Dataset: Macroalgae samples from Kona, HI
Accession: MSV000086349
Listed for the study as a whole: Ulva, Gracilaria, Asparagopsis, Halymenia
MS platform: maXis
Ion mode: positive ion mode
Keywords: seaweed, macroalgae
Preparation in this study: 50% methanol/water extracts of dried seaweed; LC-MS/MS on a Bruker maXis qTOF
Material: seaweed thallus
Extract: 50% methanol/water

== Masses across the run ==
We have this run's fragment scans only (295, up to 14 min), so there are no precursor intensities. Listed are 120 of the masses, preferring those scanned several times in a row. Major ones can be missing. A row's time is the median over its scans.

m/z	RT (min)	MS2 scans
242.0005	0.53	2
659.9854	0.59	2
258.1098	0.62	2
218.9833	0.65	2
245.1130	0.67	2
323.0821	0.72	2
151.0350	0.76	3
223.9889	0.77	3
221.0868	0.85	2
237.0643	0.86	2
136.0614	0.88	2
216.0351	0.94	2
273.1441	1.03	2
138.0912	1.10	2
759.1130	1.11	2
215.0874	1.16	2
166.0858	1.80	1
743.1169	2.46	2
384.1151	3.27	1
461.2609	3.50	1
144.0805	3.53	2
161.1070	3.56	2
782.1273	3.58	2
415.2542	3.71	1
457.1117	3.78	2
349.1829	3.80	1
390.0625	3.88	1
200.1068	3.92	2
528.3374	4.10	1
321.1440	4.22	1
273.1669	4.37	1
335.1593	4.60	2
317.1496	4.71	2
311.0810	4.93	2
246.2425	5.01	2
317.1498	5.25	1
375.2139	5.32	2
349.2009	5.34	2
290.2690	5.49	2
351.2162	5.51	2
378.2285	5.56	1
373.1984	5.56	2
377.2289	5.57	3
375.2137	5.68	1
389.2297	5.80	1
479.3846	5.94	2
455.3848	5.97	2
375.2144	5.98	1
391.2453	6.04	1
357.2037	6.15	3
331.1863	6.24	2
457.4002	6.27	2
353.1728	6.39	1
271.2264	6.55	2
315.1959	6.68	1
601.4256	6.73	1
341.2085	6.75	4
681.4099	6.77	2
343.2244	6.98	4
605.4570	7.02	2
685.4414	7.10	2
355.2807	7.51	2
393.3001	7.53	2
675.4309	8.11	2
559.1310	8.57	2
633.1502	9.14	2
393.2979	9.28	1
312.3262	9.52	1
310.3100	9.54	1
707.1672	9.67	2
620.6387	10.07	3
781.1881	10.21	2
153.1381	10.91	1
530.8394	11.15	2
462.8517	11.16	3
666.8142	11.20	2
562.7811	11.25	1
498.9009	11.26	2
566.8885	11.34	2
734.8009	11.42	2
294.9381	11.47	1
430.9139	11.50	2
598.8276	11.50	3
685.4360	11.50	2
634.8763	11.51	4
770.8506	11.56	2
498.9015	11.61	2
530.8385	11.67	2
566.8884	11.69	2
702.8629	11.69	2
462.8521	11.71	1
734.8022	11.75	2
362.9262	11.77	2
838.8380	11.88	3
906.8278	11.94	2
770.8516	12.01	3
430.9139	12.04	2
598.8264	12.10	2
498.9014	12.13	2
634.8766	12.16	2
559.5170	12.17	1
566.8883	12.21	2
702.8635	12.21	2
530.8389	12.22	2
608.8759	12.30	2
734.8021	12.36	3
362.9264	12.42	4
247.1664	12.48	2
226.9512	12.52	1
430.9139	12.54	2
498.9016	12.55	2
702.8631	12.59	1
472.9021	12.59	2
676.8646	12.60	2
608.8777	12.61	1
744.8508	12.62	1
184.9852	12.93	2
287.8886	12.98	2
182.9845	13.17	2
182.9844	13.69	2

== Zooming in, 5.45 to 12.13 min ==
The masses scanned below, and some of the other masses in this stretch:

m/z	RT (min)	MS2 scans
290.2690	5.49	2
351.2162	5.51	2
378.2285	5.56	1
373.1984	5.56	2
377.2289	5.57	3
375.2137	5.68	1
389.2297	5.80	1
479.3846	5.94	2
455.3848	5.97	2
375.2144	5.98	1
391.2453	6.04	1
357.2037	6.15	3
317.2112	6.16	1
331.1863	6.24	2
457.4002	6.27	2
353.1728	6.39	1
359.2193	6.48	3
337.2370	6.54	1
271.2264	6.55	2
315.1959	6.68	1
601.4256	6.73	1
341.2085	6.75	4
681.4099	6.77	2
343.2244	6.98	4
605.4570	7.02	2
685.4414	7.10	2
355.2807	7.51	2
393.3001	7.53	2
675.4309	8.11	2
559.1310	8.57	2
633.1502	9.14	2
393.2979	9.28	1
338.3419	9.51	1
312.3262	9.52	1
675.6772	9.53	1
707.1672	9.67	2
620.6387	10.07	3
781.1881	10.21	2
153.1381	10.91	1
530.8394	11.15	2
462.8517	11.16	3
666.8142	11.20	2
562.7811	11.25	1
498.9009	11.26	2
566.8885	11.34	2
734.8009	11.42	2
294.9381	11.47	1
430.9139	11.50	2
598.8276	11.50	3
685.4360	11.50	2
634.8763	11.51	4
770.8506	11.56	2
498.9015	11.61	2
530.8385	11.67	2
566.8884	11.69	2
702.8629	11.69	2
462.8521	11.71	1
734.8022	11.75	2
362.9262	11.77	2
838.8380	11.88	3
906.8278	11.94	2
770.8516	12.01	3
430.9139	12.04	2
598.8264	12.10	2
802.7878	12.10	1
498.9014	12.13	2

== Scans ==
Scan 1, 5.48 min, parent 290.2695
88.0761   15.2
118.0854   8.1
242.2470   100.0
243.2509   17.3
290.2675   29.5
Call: C16H36NO3+; most likely C16H35NO3 as [M+H]+. No structure assigned. Confidence 0.81. Class: Organonitrogen compounds.
Ranked candidates for C16H35NO3 [M+H]+:
- N,N-bis(2-hydroxyethyl)dodecan-1-amine oxide, CCCCCCCCCCCC[N+]([O-])(CCO)CCO 0.46
- none of these 0.54
Peak assignments:
- 88.0761 C4H10NO+
- 118.0854 C5H12NO2+
- 242.2470 C15H32NO+
- 290.2675 C16H36NO3+ precursor

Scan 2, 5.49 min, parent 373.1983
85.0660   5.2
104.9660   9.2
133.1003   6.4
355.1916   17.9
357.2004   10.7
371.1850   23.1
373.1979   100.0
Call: C20H30NaO5+; most likely C20H30O5 as [M+Na]+. No structure assigned.

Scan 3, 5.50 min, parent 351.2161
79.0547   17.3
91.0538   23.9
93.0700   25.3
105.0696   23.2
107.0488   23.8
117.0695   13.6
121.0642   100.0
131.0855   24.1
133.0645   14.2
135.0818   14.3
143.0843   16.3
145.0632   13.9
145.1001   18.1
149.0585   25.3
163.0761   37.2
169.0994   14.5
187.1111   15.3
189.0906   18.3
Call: Comes out with scan 2, and the two masses fit one molecule, C20H30O5, as [M+Na]+ there and [M+H]+ here. So this ion is probably C20H31O5+.
Peak assignments:
- 79.0547 C6H7+
- 91.0538 C7H7+
- 93.0700 C7H9+
- 105.0696 C8H9+
- 107.0488 C7H7O+
- 117.0695 C9H9+
- 121.0642 C8H9O+
- 131.0855 C10H11+
- 133.0645 C9H9O+
- 145.1001 C11H13+
- 163.0761 C10H11O2+
- 187.1111 C13H15O+
- 189.0906 C12H13O2+

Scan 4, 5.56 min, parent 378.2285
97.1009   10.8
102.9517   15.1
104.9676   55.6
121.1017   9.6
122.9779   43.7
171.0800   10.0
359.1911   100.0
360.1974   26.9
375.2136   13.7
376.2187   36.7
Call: Small ions: 121.1017 C9H13+, 97.1009 C7H13+.

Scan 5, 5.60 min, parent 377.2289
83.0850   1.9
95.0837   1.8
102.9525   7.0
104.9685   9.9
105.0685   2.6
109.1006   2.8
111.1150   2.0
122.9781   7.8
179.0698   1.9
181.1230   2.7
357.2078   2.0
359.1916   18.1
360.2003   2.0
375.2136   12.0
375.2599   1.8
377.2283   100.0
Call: The ion is C20H34NaO5+. This scan alone may not settle the call.

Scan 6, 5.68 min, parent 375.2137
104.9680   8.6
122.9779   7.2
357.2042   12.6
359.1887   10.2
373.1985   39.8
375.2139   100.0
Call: C20H32NaO5+; most likely C20H32O5 as [M+Na]+. No structure assigned.

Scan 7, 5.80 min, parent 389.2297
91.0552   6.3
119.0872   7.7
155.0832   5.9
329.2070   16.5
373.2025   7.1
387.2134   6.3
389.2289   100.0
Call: The ion is C21H34NaO5+.

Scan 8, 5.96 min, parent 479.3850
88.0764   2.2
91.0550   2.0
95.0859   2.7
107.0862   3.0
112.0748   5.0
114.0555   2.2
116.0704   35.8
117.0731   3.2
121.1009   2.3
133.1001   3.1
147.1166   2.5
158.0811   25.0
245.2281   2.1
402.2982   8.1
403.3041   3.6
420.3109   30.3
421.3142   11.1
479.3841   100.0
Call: Ion formula probably C28H51N2O4+. Confidence 0.88.
Peak assignments:
- 88.0764 C4H10NO+
- 91.0550 C7H7+
- 95.0859 C7H11+
- 107.0862 C8H11+
- 112.0748 C6H10NO+
- 114.0555 C5H8NO2+
- 116.0704 C5H10NO2+
- 121.1009 C9H13+
- 133.1001 C10H13+
- 147.1166 C11H15+
- 158.0811 C7H12NO3+
- 402.2982 C25H40NO3+
- 420.3109 C25H42NO4+
- 479.3841 C28H51N2O4+ precursor

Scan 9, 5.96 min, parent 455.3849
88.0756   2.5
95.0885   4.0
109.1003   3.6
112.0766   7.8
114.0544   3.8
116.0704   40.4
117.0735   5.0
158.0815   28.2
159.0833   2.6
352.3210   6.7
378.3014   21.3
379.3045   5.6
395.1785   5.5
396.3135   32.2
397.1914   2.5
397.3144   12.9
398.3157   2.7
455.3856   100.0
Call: Small ions: 158.0815 C7H12NO3+, 116.0704 C5H10NO2+, 114.0544 C5H8NO2+, 109.1003 C8H13+, 88.0756 C4H10NO+.

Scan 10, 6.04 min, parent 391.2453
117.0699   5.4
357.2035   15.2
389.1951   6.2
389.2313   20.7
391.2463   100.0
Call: The ion is C21H36NaO5+.

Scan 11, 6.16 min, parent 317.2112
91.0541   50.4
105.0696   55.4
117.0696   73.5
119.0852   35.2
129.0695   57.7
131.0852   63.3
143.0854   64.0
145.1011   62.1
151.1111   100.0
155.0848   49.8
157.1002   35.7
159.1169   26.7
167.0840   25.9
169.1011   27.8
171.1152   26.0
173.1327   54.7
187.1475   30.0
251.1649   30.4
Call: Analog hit: Dehydroepiandrosterone | CC12CCC3C(CC=C4CC(O)CCC43C)C1CCC2=O | [M+H]+ | delta +27.9949 | +CO. That gives C20H28O3 ([M+H]+). The formula is firmer than the structure.
Peak assignments:
- 91.0541 C7H7+
- 105.0696 C8H9+
- 117.0696 C9H9+
- 119.0852 C9H11+
- 129.0695 C10H9+
- 131.0852 C10H11+
- 143.0854 C11H11+
- 145.1011 C11H13+
- 155.0848 C12H11+
- 157.1002 C12H13+
- 159.1169 C12H15+
- 169.1011 C13H13+
- 173.1327 C13H17+

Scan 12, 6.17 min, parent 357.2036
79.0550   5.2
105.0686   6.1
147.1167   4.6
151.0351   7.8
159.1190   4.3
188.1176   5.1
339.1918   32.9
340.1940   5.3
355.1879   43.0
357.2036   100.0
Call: C20H30NaO4+; most likely C20H30O4 as [M+Na]+. No structure assigned.

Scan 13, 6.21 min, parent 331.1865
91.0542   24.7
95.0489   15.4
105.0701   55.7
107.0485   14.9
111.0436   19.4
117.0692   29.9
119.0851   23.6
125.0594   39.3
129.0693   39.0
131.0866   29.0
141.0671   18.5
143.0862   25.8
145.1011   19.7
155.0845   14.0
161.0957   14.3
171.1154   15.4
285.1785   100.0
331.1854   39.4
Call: Small ions: 145.1011 C11H13+, 129.0693 C10H9+, 119.0851 C9H11+, 117.0692 C9H9+, 105.0701 C8H9+, 91.0542 C7H7+.

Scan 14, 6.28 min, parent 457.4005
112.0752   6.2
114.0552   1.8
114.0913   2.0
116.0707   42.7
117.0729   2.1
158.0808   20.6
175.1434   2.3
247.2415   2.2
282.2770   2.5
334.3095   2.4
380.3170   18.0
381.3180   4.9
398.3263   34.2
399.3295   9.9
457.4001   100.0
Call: Formula candidates: C26H53N2O4+, score 0.38. Mass differences fit C3H9N to 398.3263. Small ions: 116.0707 C5H10NO2+.

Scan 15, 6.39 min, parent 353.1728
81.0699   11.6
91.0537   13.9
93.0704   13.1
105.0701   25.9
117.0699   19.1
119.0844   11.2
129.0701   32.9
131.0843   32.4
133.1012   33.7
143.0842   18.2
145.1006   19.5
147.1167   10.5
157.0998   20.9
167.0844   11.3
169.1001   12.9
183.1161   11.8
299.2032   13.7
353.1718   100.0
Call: Small ions: 169.1001 C13H13+, 147.1167 C11H15+, 145.1006 C11H13+, 133.1012 C10H13+, 129.0701 C10H9+, 117.0699 C9H9+, 105.0701 C8H9+, 93.0704 C7H9+, 91.0537 C7H7+, 81.0699 C6H9+.

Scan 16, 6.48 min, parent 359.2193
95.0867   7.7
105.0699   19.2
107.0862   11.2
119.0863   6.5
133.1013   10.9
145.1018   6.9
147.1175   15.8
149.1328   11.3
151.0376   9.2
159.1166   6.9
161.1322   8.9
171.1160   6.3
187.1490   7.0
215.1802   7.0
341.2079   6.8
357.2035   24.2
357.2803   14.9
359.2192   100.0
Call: C20H32NaO4+; most likely C20H32O4 as [M+Na]+. No structure assigned. Confidence 0.98.
Peak assignments:
- 105.0699 C8H9+
- 107.0862 C8H11+
- 119.0863 C9H11+
- 133.1013 C10H13+
- 145.1018 C11H13+
- 147.1175 C11H15+
- 149.1328 C11H17+
- 159.1166 C12H15+
- 161.1322 C12H17+
- 171.1160 C13H15+
- 215.1802 C16H23+
- 341.2079 C20H30NaO3+
- 359.2192 C20H32NaO4+ precursor

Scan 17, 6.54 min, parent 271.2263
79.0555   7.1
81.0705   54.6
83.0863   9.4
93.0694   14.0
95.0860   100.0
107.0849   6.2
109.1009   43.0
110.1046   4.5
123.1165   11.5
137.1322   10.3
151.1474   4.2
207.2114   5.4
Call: C16H31O3+; most likely C16H30O3 as [M+H]+. No structure assigned. Confidence 0.84.
Peak assignments:
- 81.0705 C6H9+
- 83.0863 C6H11+
- 93.0694 C7H9+
- 95.0860 C7H11+
- 107.0849 C8H11+
- 109.1009 C8H13+
- 123.1165 C9H15+
- 137.1322 C10H17+
- 151.1474 C11H19+
- 207.2114 C15H27+

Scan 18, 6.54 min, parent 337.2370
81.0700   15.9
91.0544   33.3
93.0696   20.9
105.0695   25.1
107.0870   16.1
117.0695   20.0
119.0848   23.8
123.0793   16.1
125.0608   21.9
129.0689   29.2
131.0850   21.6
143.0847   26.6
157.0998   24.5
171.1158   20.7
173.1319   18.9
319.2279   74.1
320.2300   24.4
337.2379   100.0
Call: Appears at about the same time as scan 16, and together they fit one molecule, C20H32O4, as [M+Na]+ there and [M+H]+ here. The ion is then C20H33O4+.
Peak assignments:
- 81.0700 C6H9+
- 91.0544 C7H7+
- 93.0696 C7H9+
- 105.0695 C8H9+
- 117.0695 C9H9+
- 119.0848 C9H11+
- 123.0793 C8H11O+
- 129.0689 C10H9+
- 131.0850 C10H11+
- 143.0847 C11H11+
- 171.1158 C13H15+
- 173.1319 C13H17+
- 319.2279 C20H31O3+
- 337.2379 C20H33O4+ precursor

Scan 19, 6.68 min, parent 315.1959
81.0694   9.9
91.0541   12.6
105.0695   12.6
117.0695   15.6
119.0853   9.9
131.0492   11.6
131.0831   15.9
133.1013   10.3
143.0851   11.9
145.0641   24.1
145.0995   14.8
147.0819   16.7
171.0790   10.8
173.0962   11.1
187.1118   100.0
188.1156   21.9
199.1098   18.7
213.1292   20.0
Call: Tentative: 1,4a-dimethyl-9-oxo-7-propan-2-yl-3,4,10,10a-tetrahydro-2H-phenanthrene-1-carboxylic acid (C20H26O3, [M+H]+), c12ccc(C(C)C)cc1C(=O)CC1C(C)(C(=O)O)CCCC21C, or a close isomer.
Peak assignments:
- 81.0694 C6H9+
- 91.0541 C7H7+
- 105.0695 C8H9+
- 117.0695 C9H9+
- 119.0853 C9H11+
- 133.1013 C10H13+
- 143.0851 C11H11+
- 145.0641 C10H9O+
- 173.0962 C12H13O+
- 187.1118 C13H15O+

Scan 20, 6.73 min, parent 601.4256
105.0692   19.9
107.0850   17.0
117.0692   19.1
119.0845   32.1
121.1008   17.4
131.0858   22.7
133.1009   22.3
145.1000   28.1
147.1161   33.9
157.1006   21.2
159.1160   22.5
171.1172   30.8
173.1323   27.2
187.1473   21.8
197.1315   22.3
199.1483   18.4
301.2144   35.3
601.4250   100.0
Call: The ion is C40H57O4+. Confidence 1.00.
Peak assignments:
- 105.0692 C8H9+
- 107.0850 C8H11+
- 117.0692 C9H9+
- 119.0845 C9H11+
- 121.1008 C9H13+
- 131.0858 C10H11+
- 133.1009 C10H13+
- 147.1161 C11H15+
- 157.1006 C12H13+
- 159.1160 C12H15+
- 171.1172 C13H15+
- 173.1323 C13H17+
- 187.1473 C14H19+
- 197.1315 C15H17+
- 199.1483 C15H19+
- 301.2144 C20H29O2+
- 601.4250 C40H57O4+ precursor

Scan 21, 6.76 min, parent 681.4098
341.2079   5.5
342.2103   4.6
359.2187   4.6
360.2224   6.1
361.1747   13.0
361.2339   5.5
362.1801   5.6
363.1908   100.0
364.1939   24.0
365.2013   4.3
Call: Formula candidates: C39H57N2O8+, score 0.10.

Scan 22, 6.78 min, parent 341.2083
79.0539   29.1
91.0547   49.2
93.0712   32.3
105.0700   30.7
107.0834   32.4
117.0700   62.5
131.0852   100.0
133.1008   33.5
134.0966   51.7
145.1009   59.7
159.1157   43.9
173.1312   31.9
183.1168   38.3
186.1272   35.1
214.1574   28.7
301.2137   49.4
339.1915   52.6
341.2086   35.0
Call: Ion formula probably C20H30NaO3+. Confidence 0.66.
Peak assignments:
- 79.0539 C6H7+
- 91.0547 C7H7+
- 105.0700 C8H9+
- 117.0700 C9H9+
- 131.0852 C10H11+
- 133.1008 C10H13+
- 145.1009 C11H13+
- 159.1157 C12H15+
- 183.1168 C14H15+
- 341.2086 C20H30NaO3+ precursor

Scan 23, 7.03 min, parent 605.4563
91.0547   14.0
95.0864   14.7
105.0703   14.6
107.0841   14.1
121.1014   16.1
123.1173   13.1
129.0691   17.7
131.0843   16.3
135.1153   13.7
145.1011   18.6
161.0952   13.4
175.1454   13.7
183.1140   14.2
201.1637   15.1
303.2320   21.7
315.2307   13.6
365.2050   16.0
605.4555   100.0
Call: The ion is C40H61O4+. Confidence 0.94.
Peak assignments:
- 91.0547 C7H7+
- 95.0864 C7H11+
- 105.0703 C8H9+
- 121.1014 C9H13+
- 123.1173 C9H15+
- 129.0691 C10H9+
- 145.1011 C11H13+
- 161.0952 C11H13O+
- 201.1637 C15H21+
- 303.2320 C20H31O2+
- 315.2307 C21H31O2+
- 605.4555 C40H61O4+ precursor

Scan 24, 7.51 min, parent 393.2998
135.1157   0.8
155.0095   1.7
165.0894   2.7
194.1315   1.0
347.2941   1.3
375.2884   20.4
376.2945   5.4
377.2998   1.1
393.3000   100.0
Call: C24H41O4+; most likely C24H40O4 as [M+H]+. No structure assigned. Confidence 0.92.
Peak assignments:
- 347.2941 C23H39O2+
- 375.2884 C24H39O3+
- 393.3000 C24H41O4+ precursor

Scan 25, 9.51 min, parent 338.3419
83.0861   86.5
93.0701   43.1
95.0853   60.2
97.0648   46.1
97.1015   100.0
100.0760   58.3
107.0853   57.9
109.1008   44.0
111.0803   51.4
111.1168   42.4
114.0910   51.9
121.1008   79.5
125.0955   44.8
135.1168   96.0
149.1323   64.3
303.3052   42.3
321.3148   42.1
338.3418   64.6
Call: The ion is C22H44NO+. Confidence 1.00. Class: Fatty Acyls.
Peak assignments:
- 83.0861 C6H11+
- 93.0701 C7H9+
- 95.0853 C7H11+
- 97.0648 C6H9O+
- 97.1015 C7H13+
- 100.0760 C5H10NO+
- 107.0853 C8H11+
- 109.1008 C8H13+
- 111.0803 C7H11O+
- 111.1168 C8H15+
- 114.0910 C6H12NO+
- 121.1008 C9H13+
- 125.0955 C8H13O+
- 135.1168 C10H15+
- 149.1323 C11H17+
- 303.3052 C22H39+
- 321.3148 C22H41O+
- 338.3418 C22H44NO+ precursor

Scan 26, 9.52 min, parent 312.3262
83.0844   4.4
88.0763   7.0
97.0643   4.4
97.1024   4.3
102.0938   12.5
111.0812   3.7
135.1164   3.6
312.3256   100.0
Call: Ion formula probably C20H42NO+.

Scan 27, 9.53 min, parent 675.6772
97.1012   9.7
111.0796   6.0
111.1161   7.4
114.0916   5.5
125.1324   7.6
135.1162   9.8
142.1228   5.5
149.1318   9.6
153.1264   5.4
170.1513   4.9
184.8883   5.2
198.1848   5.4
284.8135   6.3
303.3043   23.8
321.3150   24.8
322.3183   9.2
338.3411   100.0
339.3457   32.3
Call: The ion is C44H87N2O2+. Confidence 0.99.
Peak assignments:
- 97.1012 C7H13+
- 111.0796 C7H11O+
- 111.1161 C8H15+
- 114.0916 C6H12NO+
- 125.1324 C9H17+
- 135.1162 C10H15+
- 142.1228 C8H16NO+
- 149.1318 C11H17+
- 153.1264 C10H17O+
- 198.1848 C12H24NO+
- 303.3043 C22H39+
- 321.3150 C22H41O+
- 338.3411 C22H44NO+

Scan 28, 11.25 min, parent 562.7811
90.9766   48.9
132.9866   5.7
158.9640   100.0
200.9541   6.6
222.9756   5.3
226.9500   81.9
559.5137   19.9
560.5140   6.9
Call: Likely inorganic or metal-containing ion. Confidence 0.80.

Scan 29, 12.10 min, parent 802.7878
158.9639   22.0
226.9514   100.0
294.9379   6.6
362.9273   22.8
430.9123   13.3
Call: Reads as salt cluster ion (C9H13O20Cl2Na11K+). Confidence 0.68.

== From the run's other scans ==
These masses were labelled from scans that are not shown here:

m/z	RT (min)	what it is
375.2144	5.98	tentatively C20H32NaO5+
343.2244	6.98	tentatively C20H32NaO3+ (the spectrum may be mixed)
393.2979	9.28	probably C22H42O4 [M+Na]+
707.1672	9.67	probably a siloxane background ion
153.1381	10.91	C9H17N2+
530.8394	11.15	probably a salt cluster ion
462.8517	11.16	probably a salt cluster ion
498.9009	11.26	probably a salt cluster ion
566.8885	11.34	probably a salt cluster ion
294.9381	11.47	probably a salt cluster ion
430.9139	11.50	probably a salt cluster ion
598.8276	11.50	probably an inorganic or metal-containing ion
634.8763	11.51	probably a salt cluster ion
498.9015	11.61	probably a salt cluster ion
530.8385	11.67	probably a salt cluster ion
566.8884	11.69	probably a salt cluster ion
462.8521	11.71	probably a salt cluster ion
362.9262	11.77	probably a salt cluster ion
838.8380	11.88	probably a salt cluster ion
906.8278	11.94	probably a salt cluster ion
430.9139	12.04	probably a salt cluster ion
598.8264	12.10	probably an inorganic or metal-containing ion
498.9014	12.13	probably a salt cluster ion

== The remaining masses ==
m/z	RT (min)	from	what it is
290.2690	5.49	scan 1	probably C16H35NO3 [M+H]+
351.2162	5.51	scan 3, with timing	probably [M+H]+ of the molecule that gives 373.1984 (C20H30O5)
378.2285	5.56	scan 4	unknown
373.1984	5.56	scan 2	probably C20H30O5 [M+Na]+
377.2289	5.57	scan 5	probably C20H34NaO5+
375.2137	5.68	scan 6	probably C20H32O5 [M+Na]+
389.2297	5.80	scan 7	probably C21H34NaO5+
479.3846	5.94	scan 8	tentatively C28H51N2O4+
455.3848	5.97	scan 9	unknown
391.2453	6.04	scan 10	probably C21H36NaO5+
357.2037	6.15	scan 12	probably C20H30O4 [M+Na]+
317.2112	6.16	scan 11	probably C20H28O3 [M+H]+
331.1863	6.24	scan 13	unknown
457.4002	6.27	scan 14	unknown
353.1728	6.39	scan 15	unknown
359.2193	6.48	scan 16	probably C20H32O4 [M+Na]+
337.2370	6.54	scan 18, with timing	probably [M+H]+ of the molecule that gives 359.2193 (C20H32O4)
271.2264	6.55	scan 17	probably C16H30O3 [M+H]+
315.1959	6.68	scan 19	tentatively 1,4a-dimethyl-9-oxo-7-propan-2-yl-3,4,10,10a-tetrahydro-2H-phenanthrene-1-carboxylic acid or an isomer, C20H26O3 [M+H]+
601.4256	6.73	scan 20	C40H57O4+
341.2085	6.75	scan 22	tentatively C20H30NaO3+
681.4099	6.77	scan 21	unknown
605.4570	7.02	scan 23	C40H61O4+
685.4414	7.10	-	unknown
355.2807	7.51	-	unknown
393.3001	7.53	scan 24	probably C24H40O4 [M+H]+
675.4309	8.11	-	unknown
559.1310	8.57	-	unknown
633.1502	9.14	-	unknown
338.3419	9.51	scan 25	C22H44NO+
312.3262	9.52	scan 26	tentatively C20H42NO+
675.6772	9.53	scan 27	C44H87N2O2+
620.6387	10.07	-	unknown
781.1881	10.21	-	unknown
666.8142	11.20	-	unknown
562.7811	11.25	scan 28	probably an inorganic or metal-containing ion
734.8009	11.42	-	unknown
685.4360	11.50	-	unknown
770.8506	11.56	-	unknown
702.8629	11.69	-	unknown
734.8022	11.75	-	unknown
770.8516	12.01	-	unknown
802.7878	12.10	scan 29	probably a salt cluster ion

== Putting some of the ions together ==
- At 5.56 min, 2 masses probably come from one molecule, C20H30O5: 373.1984 [M+Na]+ and 351.2162 [M+H]+.
- At 6.48 min, 2 masses probably come from one molecule, C20H32O4: 359.2193 [M+Na]+ and 337.2370 [M+H]+.